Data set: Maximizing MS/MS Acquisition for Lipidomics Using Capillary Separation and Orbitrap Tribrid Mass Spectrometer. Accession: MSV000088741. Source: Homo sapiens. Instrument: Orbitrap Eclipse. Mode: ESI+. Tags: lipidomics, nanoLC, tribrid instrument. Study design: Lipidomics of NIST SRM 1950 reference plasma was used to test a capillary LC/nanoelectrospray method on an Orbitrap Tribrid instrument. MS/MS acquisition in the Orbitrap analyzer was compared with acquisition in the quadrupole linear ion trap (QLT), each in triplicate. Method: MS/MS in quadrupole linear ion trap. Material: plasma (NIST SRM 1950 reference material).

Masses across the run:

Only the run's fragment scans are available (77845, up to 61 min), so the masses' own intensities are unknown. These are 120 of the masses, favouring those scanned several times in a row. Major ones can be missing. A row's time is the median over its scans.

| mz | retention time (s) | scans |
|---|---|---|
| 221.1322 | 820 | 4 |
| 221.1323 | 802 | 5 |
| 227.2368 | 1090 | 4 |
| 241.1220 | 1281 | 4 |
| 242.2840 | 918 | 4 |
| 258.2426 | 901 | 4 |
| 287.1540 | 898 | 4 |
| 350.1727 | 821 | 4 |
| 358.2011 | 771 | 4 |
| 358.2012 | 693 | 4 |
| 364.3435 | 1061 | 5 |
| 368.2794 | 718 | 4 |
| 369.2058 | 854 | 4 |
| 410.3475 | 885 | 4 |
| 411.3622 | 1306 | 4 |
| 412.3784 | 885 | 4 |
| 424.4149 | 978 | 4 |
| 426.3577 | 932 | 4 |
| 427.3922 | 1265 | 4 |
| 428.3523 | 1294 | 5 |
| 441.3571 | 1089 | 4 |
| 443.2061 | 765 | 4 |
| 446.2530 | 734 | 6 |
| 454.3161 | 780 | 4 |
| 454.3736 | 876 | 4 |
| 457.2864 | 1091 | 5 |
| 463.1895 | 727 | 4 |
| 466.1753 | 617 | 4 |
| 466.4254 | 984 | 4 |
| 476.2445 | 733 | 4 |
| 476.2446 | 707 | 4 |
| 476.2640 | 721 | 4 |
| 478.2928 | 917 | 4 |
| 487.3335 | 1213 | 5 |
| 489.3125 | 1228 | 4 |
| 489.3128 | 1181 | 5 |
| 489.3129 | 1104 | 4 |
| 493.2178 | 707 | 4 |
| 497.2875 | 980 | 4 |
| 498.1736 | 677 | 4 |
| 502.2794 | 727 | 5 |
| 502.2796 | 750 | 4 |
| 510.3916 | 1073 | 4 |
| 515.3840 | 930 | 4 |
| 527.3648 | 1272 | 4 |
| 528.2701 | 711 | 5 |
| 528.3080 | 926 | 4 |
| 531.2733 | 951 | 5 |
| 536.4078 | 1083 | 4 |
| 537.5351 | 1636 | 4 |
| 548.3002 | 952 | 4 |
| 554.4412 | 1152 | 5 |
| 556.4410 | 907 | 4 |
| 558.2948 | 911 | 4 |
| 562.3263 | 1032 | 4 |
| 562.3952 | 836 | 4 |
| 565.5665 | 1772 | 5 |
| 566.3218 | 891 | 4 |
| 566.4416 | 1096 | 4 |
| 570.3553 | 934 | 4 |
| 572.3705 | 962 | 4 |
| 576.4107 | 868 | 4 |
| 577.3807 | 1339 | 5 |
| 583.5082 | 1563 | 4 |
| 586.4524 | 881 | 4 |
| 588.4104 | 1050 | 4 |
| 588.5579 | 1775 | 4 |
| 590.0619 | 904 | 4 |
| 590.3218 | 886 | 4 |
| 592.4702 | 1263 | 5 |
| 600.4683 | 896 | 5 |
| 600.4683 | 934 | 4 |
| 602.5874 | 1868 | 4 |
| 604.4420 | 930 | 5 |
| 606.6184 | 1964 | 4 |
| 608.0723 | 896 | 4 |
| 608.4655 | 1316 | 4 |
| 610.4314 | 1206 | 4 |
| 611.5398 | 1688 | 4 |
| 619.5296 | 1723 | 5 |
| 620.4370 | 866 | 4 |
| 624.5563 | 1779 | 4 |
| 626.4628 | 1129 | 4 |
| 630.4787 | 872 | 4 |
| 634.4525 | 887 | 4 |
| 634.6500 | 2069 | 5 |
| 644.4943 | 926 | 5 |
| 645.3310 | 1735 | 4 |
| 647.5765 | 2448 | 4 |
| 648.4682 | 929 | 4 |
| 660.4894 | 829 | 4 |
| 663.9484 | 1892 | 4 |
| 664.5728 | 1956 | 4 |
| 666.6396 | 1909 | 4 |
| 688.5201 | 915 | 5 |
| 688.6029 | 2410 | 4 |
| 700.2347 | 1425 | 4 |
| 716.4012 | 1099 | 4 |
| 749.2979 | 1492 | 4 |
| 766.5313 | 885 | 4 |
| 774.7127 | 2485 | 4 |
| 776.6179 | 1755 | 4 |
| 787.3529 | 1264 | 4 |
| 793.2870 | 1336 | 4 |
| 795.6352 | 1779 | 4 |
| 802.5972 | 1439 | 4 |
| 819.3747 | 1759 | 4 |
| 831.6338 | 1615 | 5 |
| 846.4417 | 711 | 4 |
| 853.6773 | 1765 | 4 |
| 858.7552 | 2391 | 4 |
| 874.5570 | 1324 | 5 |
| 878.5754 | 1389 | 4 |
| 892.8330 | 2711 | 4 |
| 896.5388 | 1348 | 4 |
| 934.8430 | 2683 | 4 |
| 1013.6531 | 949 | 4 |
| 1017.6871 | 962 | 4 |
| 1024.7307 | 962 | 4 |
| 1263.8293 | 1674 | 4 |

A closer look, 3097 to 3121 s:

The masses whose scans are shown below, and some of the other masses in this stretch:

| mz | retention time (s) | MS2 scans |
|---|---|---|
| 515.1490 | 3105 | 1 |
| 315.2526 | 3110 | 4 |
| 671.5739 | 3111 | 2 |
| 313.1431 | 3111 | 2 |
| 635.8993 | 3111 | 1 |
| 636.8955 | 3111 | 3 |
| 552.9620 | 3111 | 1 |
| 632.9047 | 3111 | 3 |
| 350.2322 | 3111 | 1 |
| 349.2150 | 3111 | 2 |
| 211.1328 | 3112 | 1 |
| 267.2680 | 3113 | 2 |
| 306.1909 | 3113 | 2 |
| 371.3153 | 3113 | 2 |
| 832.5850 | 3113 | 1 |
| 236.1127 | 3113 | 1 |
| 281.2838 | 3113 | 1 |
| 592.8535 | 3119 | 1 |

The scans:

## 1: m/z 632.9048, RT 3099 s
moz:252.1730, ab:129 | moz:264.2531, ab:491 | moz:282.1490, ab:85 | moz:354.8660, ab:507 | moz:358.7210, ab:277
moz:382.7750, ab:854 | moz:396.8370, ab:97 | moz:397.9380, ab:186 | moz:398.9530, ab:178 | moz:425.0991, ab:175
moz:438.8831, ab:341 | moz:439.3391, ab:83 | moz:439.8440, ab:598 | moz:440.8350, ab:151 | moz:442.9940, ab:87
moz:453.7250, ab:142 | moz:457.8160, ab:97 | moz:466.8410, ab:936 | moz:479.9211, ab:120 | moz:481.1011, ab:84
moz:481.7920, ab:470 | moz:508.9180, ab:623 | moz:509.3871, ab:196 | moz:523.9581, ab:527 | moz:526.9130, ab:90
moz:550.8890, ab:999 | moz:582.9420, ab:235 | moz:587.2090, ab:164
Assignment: Likely inorganic or metal-containing ion. (p = 0.65)

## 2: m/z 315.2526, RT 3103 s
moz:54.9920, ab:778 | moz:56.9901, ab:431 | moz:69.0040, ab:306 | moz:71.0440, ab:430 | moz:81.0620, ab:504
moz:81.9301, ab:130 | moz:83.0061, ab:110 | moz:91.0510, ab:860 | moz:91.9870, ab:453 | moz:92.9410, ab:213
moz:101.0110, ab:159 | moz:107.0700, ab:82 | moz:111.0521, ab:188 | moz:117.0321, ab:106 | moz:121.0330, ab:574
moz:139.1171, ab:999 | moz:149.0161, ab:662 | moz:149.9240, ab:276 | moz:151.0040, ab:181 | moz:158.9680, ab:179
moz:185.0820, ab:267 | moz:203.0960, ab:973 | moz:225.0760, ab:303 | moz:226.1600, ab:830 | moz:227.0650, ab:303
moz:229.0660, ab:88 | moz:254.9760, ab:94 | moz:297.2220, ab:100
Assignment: Not annotated.

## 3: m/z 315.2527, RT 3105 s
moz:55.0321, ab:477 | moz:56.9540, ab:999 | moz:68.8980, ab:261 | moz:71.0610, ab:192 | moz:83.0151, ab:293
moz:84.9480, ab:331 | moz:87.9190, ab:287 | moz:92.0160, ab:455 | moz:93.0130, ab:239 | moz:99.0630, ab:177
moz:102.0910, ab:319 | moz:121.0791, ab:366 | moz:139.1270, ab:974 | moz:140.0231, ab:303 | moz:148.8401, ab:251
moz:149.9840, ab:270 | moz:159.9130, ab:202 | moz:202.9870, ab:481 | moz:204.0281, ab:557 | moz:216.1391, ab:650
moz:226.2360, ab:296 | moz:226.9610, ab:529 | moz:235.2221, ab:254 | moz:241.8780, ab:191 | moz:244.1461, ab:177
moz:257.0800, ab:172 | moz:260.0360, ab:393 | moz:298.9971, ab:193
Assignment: Unknown.

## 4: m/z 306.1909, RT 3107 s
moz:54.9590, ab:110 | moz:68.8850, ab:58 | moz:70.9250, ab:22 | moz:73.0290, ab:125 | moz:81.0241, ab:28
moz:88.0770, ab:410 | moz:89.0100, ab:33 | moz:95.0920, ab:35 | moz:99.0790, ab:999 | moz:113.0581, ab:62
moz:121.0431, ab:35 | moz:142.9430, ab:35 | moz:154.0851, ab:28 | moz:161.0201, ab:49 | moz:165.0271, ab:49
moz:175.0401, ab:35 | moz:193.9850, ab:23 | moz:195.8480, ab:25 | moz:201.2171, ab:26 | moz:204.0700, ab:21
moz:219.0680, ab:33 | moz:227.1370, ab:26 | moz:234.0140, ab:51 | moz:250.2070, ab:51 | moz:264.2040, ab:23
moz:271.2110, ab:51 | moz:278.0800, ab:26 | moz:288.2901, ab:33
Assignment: Tentative composition C14H28NO6+. This scan alone may not settle the call.

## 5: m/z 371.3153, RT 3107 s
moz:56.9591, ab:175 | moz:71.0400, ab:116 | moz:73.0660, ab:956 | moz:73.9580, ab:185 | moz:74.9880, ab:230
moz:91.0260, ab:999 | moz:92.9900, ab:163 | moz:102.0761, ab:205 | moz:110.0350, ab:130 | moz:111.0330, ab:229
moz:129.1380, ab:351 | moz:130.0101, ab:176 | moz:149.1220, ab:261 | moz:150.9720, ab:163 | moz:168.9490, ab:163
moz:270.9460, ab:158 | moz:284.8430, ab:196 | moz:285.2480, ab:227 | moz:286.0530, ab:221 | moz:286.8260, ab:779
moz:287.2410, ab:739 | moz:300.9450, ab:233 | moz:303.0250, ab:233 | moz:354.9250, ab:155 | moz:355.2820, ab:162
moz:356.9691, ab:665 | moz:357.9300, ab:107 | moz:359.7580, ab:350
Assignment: Not annotated.

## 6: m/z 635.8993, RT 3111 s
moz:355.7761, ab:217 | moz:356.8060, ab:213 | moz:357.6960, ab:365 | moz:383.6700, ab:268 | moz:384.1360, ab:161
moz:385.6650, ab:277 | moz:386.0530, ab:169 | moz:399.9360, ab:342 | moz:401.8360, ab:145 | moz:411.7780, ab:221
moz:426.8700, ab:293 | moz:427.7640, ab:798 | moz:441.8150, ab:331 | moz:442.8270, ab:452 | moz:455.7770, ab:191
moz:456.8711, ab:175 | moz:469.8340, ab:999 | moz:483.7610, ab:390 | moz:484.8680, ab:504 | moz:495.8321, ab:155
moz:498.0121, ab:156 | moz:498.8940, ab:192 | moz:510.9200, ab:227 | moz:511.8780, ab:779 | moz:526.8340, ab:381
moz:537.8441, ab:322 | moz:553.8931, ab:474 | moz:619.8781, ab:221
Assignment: Likely inorganic or metal-containing ion. (p = 0.65)

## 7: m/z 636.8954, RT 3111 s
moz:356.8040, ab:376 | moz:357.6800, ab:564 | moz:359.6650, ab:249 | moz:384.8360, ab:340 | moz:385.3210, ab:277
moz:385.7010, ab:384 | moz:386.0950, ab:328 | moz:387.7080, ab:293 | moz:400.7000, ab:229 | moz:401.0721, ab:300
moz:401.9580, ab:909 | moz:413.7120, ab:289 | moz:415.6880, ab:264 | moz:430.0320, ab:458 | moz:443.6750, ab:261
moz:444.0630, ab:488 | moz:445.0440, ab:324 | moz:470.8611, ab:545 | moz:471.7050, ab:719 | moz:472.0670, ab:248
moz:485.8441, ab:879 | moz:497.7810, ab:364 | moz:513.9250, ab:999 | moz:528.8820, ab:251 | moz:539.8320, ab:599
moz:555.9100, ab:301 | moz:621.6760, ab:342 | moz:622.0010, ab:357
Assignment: Likely inorganic or metal-containing ion. (p = 0.65)

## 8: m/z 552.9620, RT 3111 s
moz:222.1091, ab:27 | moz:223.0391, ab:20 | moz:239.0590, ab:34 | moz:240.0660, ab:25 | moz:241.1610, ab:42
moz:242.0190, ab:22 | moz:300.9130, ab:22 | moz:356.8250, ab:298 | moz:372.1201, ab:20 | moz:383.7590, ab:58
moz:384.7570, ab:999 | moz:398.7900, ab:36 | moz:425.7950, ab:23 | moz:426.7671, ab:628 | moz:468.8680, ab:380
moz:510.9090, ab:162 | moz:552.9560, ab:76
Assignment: Likely inorganic or metal-containing ion. (p = 0.65)

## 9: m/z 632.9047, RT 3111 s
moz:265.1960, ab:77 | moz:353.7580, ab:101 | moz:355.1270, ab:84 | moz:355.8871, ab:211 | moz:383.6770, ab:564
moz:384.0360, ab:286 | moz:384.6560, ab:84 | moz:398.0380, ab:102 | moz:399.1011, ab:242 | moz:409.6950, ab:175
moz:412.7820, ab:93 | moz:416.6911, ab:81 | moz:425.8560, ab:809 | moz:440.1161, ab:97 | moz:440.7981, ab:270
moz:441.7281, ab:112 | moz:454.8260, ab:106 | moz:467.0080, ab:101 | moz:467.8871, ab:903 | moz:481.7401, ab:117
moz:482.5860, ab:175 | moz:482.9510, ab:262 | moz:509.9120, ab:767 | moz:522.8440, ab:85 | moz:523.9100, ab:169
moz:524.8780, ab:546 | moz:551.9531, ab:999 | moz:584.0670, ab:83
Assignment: Likely inorganic or metal-containing ion. (p = 0.65)

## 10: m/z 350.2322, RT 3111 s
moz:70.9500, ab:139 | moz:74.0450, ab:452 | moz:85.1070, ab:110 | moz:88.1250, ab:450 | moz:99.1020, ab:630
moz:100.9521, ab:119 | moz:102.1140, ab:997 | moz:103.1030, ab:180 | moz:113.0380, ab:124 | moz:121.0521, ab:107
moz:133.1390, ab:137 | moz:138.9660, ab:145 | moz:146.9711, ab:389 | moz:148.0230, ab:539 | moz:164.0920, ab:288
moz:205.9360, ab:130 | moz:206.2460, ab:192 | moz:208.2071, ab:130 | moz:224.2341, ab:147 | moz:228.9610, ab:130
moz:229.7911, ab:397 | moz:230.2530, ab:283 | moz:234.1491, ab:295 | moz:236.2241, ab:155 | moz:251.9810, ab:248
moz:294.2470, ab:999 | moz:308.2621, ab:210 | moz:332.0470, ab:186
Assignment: Tentative composition C20H32NO4+. Some main peaks are unassigned, so the spectrum may be mixed.

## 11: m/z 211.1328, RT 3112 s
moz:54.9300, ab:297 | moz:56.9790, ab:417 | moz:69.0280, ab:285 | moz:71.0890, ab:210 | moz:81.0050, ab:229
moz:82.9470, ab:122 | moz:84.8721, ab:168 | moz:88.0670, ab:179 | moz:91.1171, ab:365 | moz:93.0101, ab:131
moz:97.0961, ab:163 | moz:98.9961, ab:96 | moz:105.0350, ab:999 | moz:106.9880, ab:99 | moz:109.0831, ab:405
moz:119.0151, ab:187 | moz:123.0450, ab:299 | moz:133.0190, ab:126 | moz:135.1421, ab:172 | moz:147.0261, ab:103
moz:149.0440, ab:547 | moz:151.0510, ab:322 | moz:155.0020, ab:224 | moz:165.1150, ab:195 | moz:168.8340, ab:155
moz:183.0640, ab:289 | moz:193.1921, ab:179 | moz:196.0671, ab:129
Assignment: Tentative composition C12H19O3+. Some main peaks are unassigned, so the spectrum may be mixed.

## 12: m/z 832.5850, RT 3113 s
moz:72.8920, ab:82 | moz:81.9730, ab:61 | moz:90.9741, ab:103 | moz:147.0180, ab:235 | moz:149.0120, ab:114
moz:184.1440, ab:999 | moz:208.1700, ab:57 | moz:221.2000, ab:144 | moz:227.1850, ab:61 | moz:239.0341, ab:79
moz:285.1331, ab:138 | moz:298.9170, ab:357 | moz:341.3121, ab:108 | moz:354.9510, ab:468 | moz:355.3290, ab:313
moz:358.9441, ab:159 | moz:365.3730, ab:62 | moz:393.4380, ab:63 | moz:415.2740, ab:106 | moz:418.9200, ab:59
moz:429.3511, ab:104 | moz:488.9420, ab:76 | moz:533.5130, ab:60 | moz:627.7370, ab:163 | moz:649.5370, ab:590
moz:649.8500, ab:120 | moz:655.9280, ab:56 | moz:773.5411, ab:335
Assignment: Tentative composition C48H83NO8P+.

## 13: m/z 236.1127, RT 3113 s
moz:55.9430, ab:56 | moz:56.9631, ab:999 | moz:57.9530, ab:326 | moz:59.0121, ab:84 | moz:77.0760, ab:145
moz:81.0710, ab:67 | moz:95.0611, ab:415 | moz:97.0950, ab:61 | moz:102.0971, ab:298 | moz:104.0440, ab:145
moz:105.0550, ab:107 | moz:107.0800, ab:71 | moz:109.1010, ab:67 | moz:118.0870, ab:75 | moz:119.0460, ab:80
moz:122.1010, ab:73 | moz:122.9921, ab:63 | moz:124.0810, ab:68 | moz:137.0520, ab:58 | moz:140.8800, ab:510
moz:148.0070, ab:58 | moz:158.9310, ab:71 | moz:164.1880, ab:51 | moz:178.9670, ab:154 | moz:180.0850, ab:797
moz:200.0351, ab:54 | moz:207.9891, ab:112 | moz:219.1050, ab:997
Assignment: No annotation.

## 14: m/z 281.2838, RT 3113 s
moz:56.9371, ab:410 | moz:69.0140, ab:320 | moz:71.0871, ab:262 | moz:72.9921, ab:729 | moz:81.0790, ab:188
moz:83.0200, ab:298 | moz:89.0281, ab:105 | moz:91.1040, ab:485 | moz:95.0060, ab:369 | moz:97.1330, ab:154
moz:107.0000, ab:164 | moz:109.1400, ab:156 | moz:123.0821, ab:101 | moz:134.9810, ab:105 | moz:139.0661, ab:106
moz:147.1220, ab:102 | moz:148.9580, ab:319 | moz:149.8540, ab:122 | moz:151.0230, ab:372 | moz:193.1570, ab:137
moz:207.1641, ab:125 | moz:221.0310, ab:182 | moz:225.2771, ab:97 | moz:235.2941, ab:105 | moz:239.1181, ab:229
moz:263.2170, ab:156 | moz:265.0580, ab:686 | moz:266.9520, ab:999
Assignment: Unassigned.

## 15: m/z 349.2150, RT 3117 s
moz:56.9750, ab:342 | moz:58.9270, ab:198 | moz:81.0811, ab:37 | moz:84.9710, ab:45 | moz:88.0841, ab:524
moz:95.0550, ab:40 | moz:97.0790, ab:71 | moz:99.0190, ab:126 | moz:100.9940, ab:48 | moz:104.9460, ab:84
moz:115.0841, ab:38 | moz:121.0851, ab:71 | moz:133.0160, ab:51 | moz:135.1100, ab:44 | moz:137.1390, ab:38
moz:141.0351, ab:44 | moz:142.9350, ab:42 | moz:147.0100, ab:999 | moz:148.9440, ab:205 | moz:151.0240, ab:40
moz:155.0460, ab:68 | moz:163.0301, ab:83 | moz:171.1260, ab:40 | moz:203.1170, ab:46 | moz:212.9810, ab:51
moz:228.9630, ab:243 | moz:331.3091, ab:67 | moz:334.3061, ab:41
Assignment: No confident match or formula.

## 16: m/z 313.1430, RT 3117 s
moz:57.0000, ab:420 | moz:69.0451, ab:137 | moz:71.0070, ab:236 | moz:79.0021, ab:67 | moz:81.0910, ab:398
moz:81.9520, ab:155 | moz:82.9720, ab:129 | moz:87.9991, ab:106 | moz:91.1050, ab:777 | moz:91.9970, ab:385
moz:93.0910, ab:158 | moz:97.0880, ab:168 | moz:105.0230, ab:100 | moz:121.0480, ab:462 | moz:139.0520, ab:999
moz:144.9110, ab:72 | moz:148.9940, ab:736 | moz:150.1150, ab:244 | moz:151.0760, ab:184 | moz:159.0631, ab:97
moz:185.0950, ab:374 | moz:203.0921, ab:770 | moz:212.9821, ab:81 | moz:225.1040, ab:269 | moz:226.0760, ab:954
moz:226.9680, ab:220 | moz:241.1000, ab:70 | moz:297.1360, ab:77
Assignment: Not annotated.

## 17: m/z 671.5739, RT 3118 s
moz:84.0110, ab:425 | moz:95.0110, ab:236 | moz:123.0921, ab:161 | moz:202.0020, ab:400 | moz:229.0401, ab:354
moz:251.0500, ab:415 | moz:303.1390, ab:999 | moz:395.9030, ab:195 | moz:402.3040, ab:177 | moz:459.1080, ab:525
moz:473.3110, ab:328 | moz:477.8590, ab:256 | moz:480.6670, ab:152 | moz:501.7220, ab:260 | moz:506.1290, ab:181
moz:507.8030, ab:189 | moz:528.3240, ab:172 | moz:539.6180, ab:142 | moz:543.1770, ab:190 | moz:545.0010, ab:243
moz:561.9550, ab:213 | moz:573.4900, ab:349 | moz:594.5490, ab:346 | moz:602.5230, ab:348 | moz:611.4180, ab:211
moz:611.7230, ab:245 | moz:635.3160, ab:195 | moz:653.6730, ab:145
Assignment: Tentative composition C45H76NaO2+. This ion alone may not settle the call.

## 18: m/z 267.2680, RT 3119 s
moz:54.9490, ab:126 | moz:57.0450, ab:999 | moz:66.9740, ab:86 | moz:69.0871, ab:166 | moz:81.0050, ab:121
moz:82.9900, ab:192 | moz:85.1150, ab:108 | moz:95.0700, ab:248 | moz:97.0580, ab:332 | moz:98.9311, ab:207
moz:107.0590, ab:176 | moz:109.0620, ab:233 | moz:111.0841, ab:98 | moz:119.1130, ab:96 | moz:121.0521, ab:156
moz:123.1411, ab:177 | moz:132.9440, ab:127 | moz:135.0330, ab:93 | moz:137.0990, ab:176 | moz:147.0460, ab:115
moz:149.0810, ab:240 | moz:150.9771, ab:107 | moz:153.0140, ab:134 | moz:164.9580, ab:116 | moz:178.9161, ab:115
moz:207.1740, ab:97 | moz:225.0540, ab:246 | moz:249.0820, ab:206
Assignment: Unassigned.

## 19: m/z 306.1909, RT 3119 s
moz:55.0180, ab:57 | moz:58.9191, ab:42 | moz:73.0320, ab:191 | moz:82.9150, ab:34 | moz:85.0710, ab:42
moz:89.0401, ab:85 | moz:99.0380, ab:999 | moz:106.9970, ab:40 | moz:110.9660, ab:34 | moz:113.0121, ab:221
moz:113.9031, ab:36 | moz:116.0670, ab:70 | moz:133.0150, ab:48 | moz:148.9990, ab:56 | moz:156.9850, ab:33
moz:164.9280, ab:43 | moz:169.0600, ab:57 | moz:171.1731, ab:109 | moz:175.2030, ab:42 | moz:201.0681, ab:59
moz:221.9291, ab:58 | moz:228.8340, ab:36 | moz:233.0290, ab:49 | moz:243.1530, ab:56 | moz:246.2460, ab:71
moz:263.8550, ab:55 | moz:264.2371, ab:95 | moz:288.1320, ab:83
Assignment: No confident match or formula.

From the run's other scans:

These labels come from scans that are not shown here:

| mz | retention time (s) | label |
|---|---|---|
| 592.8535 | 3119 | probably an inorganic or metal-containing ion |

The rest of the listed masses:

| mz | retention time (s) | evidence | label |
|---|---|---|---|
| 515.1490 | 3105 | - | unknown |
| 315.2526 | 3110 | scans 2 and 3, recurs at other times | unknown (perhaps background, or a peak's tail) |
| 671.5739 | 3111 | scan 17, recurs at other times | tentatively C45H76NaO2+ (perhaps background, or a peak's tail) |
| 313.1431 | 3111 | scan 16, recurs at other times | unknown (perhaps background, or a peak's tail) |
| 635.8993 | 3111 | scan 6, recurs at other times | probably an inorganic or metal-containing ion (perhaps background, or a peak's tail) |
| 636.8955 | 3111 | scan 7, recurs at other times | probably an inorganic or metal-containing ion (perhaps background, or a peak's tail) |
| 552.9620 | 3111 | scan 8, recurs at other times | probably an inorganic or metal-containing ion (perhaps background, or a peak's tail) |
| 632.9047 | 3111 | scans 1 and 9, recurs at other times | probably an inorganic or metal-containing ion (perhaps background, or a peak's tail) |
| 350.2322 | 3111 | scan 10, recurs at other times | tentatively C20H32NO4+ (the spectrum may be mixed) (perhaps background, or a peak's tail) |
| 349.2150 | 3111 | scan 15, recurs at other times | unknown (perhaps background, or a peak's tail) |
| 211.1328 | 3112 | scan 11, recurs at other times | tentatively C12H19O3+ (the spectrum may be mixed) (perhaps background, or a peak's tail) |
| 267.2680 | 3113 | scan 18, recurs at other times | unknown (perhaps background, or a peak's tail) |
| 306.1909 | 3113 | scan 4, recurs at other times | tentatively C14H28NO6+ (perhaps background, or a peak's tail) |
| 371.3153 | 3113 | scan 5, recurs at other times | unknown (perhaps background, or a peak's tail) |
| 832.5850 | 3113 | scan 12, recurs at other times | tentatively C48H83NO8P+ (perhaps background, or a peak's tail) |
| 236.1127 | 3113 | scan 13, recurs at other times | unknown (perhaps background, or a peak's tail) |
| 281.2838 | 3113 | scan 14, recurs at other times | unknown (perhaps background, or a peak's tail) |